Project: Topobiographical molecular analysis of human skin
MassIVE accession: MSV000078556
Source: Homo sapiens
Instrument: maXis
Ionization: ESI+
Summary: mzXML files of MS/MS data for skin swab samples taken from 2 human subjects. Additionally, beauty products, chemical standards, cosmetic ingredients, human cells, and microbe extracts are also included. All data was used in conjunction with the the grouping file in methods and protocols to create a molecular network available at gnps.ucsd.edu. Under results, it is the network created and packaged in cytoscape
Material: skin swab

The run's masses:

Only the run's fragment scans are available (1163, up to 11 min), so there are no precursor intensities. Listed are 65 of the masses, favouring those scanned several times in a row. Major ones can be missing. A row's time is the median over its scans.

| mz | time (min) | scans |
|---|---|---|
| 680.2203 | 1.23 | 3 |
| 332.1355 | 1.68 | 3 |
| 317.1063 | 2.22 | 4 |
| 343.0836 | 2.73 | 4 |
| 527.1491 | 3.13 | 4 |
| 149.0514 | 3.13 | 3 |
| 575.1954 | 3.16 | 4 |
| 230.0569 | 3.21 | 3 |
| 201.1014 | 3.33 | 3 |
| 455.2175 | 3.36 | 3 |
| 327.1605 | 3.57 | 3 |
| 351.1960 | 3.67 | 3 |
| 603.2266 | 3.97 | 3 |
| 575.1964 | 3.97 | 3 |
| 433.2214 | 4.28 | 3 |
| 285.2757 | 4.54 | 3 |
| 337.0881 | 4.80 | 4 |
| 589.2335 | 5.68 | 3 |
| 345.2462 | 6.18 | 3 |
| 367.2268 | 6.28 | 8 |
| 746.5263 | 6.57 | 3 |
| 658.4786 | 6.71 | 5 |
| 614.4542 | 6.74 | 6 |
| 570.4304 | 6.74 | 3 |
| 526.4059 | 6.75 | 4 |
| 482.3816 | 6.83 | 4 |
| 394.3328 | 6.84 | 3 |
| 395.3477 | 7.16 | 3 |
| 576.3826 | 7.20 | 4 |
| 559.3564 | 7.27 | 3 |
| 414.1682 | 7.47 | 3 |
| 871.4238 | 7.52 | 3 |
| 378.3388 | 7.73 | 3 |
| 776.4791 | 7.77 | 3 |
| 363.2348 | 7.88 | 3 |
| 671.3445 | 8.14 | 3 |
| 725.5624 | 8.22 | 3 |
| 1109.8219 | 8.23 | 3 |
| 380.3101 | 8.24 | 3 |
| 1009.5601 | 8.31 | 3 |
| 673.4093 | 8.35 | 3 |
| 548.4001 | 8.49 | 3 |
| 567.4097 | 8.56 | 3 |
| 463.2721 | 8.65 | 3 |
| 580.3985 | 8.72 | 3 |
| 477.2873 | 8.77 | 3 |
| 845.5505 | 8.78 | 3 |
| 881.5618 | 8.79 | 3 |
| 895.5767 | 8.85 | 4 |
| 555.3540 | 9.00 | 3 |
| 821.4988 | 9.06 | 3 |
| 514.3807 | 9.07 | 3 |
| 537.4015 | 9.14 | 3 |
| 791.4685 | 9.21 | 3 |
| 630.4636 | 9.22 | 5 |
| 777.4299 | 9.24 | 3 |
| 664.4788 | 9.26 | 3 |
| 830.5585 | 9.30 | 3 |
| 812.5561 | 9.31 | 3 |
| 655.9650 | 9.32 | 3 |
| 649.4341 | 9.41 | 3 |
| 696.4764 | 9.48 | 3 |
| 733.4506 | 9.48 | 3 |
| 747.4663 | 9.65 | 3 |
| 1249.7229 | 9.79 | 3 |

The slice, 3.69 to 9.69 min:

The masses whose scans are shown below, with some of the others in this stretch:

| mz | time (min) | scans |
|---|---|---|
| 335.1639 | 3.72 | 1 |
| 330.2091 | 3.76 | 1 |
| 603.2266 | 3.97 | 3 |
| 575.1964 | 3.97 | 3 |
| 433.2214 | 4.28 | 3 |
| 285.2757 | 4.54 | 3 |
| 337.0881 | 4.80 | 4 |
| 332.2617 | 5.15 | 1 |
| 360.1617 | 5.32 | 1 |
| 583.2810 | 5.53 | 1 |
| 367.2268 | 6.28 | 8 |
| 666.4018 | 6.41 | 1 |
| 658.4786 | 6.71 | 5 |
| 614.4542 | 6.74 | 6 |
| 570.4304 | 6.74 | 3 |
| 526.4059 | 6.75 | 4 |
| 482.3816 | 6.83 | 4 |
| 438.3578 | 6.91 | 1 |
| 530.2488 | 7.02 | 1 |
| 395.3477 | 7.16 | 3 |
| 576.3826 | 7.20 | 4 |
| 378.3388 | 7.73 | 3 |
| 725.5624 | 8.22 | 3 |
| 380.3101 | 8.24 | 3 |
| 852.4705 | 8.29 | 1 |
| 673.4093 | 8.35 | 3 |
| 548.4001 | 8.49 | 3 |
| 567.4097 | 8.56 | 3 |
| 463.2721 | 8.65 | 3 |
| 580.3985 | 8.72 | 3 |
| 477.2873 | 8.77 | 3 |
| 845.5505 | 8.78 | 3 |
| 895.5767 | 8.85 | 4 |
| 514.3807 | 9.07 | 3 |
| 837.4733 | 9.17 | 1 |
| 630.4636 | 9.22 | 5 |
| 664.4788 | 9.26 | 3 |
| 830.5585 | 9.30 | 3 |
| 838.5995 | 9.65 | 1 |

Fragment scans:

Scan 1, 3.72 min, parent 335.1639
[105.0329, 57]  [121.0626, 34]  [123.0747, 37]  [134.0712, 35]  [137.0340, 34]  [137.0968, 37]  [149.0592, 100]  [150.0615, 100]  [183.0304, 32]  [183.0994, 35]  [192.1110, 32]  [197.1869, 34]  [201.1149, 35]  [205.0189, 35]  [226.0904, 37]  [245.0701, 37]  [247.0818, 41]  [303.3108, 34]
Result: Ion formula probably C20H24NaO3+. This ion alone may not settle the call. Some main peaks are unassigned, so the spectrum may be mixed.

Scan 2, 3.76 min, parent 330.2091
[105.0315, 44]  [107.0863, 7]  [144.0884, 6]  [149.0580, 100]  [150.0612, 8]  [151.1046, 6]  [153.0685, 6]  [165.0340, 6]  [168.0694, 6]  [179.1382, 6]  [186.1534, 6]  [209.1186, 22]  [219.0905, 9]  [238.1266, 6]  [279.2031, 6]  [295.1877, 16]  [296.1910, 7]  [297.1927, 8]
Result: Ion formula probably C20H28NO3+. A better scan would help confirm this.
Peak formulas, by exact mass:
  153.0685 C12H9+
  149.0580 C9H9O2+
  107.0863 C8H11+
  105.0315 C7H5O+

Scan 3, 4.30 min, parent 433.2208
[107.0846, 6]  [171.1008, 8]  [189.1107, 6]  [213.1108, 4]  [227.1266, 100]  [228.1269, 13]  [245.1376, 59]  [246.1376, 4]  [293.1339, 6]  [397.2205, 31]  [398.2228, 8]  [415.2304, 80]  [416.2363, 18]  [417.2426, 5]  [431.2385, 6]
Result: Ion formula probably C24H33O7+. The call may need more than this one scan.
Peak formulas, by exact mass:
  293.1339 C16H21O5+
  245.1376 C12H21O5+
  227.1266 C12H19O4+
  213.1108 C11H17O4+
  189.1107 C9H17O4+
  171.1008 C9H15O3+
  107.0846 C8H11+

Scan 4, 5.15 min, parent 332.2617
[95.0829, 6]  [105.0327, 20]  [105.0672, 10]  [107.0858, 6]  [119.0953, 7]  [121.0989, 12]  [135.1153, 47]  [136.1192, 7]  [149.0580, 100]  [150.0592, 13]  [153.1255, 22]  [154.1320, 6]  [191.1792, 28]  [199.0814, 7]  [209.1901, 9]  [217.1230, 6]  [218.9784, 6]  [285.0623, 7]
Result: Ion formula probably C21H34NO2+.
Peak formulas, by exact mass:
  217.1230 C14H17O2+
  209.1901 C14H25O+
  191.1792 C14H23+
  153.1255 C10H17O+
  149.0580 C9H9O2+
  135.1153 C10H15+
  121.0989 C9H13+
  107.0858 C8H11+
  105.0327 C7H5O+

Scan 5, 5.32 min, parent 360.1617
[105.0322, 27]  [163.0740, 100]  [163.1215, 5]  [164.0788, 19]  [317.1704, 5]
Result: Likely formula C16H22O8 ([M+NH4]+, ion C16H26NO8+). A better scan would help confirm this.
Peak formulas, by exact mass:
  163.0740 C10H11O2+
  105.0322 C7H5O+

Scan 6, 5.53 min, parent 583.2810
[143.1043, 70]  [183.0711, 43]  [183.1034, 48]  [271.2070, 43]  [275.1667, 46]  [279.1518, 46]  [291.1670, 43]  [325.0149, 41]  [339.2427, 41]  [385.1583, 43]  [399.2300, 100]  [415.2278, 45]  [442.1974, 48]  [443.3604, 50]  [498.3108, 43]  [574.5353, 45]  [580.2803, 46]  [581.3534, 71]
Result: Ion formula probably C38H40NaO4+. This ion alone may not settle the call.

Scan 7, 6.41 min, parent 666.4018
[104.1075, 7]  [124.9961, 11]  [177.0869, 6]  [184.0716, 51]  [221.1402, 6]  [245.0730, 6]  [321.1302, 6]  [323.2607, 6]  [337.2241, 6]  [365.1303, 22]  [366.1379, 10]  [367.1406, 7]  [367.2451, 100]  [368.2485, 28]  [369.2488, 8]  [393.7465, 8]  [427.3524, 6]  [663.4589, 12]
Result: Likely the lipid PC 24:2;O3 (C32H60NO11P, [M+H]+). A better scan would help confirm this.
Peak formulas, by exact mass:
  427.3524 C29H47O2+
  367.2451 C21H35O5+
  184.0716 C5H15NO4P+
  104.1075 C5H14NO+

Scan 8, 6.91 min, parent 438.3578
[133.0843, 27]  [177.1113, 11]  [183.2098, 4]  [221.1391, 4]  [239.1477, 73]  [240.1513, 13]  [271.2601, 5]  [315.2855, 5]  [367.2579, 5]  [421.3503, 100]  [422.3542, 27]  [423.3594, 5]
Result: Ion formula probably C26H48NO4+. This ion alone may not settle the call.
Peak formulas, by exact mass:
  315.2855 C19H39O3+
  271.2601 C17H35O2+
  183.2098 C13H27+

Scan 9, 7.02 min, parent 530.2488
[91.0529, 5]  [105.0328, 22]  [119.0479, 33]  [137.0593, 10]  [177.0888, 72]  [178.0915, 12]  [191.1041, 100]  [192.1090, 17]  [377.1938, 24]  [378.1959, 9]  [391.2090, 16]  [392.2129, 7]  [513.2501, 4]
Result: Ion formula probably C32H36NO6+.
Peak formulas, by exact mass:
  391.2090 C22H31O6+
  377.1938 C21H29O6+
  191.1041 C12H15O2+
  177.0888 C11H13O2+
  137.0593 C8H9O2+
  119.0479 C8H7O+
  105.0328 C7H5O+
  91.0529 C7H7+

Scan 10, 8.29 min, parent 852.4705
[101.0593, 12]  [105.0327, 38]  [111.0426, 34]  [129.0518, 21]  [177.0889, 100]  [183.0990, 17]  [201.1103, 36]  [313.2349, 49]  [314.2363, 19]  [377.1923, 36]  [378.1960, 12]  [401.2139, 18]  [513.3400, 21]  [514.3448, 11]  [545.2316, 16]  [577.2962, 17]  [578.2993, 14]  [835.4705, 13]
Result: Ion formula probably C44H70NO15+.
Peak formulas, by exact mass:
  577.2962 C31H45O10+
  545.2316 C29H37O10+
  514.3448 C31H48NO5+
  513.3400 C28H49O8+
  401.2139 C20H33O8+
  313.2349 C18H33O4+
  201.1103 C10H17O4+
  183.0990 C10H15O3+
  177.0889 C11H13O2+
  111.0426 C6H7O2+
  105.0327 C7H5O+
  101.0593 C5H9O2+

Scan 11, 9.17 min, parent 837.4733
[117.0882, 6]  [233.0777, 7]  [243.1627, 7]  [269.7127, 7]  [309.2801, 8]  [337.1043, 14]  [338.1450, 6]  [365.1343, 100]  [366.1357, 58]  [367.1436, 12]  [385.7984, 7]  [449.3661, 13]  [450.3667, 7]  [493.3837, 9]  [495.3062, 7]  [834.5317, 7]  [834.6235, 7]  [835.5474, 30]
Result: Likely formula C43H74O13 ([M+K]+, ion C43H74KO13+). This ion alone may not settle the call.
Peak formulas, by exact mass:
  495.3062 C26H48KO6+
  309.2801 C20H37O2+

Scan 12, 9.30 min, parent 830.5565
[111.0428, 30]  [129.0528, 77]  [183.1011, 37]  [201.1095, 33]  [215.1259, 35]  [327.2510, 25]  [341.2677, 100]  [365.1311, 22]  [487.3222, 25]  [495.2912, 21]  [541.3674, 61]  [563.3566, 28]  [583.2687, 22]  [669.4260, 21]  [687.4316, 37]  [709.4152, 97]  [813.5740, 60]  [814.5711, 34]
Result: Ion formula probably C44H80NO13+.
Peak formulas, by exact mass:
  687.4316 C36H63O12+
  541.3674 C30H53O8+
  495.2912 C27H43O8+
  487.3222 C26H47O8+
  341.2677 C20H37O4+
  327.2510 C19H35O4+
  215.1259 C11H19O4+
  201.1095 C10H17O4+
  183.1011 C10H15O3+
  129.0528 C6H9O3+
  111.0428 C6H7O2+

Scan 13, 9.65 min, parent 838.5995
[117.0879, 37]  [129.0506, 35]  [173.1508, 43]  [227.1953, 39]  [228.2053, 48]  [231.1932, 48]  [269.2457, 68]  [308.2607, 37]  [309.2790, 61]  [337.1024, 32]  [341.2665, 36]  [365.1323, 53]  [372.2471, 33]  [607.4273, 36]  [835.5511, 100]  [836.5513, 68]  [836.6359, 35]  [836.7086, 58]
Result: Ion formula probably C45H85NNaO11+. This ion alone may not settle the call.
Peak formulas, by exact mass:
  309.2790 C20H37O2+
  269.2457 C17H33O2+
  231.1932 C13H27O3+
  173.1508 C10H21O2+
  129.0506 C4H10NaO3+

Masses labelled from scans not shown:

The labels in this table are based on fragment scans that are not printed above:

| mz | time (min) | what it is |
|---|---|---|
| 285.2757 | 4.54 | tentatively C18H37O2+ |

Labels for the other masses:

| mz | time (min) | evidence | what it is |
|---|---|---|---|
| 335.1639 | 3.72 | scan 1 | tentatively C20H24NaO3+ (the spectrum may be mixed) |
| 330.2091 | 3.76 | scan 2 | tentatively C20H28NO3+ |
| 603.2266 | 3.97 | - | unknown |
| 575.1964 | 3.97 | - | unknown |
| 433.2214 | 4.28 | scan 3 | tentatively C24H33O7+ |
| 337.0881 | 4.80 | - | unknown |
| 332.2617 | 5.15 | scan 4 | tentatively C21H34NO2+ |
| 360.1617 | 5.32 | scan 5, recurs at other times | probably C16H22O8 [M+NH4]+ (perhaps background, or a peak's tail) |
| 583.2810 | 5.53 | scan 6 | tentatively C38H40NaO4+ |
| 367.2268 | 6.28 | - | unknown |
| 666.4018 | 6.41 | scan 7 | likely PC 24:2;O3, C32H60NO11P [M+H]+ |
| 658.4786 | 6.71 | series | probably an ethoxylated polymer, in a series 44.026 Da apart in neutral mass |
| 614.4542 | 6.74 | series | probably an ethoxylated polymer, in a series 44.026 Da apart in neutral mass |
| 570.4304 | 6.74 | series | probably an ethoxylated polymer, in a series 44.026 Da apart in neutral mass |
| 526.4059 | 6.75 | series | probably an ethoxylated polymer, in a series 44.026 Da apart in neutral mass |
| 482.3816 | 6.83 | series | probably an ethoxylated polymer, in a series 44.026 Da apart in neutral mass |
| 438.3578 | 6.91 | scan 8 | tentatively C26H48NO4+, in a PEG-type series, so probably a contaminant |
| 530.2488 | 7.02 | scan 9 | tentatively C32H36NO6+ |
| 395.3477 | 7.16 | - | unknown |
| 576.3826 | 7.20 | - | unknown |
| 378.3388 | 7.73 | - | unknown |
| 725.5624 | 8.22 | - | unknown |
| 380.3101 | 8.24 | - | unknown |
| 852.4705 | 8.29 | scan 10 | tentatively C44H70NO15+ |
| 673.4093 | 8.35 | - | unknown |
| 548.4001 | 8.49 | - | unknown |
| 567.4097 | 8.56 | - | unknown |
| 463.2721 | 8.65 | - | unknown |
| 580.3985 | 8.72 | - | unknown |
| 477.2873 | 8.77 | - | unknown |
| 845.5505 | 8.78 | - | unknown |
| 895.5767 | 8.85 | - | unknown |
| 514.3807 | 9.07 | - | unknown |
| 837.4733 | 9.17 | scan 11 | probably C43H74O13 [M+K]+ |
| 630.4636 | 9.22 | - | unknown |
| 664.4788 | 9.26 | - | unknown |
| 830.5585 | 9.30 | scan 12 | tentatively C44H80NO13+ |
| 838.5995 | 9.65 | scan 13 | tentatively C45H85NNaO11+ |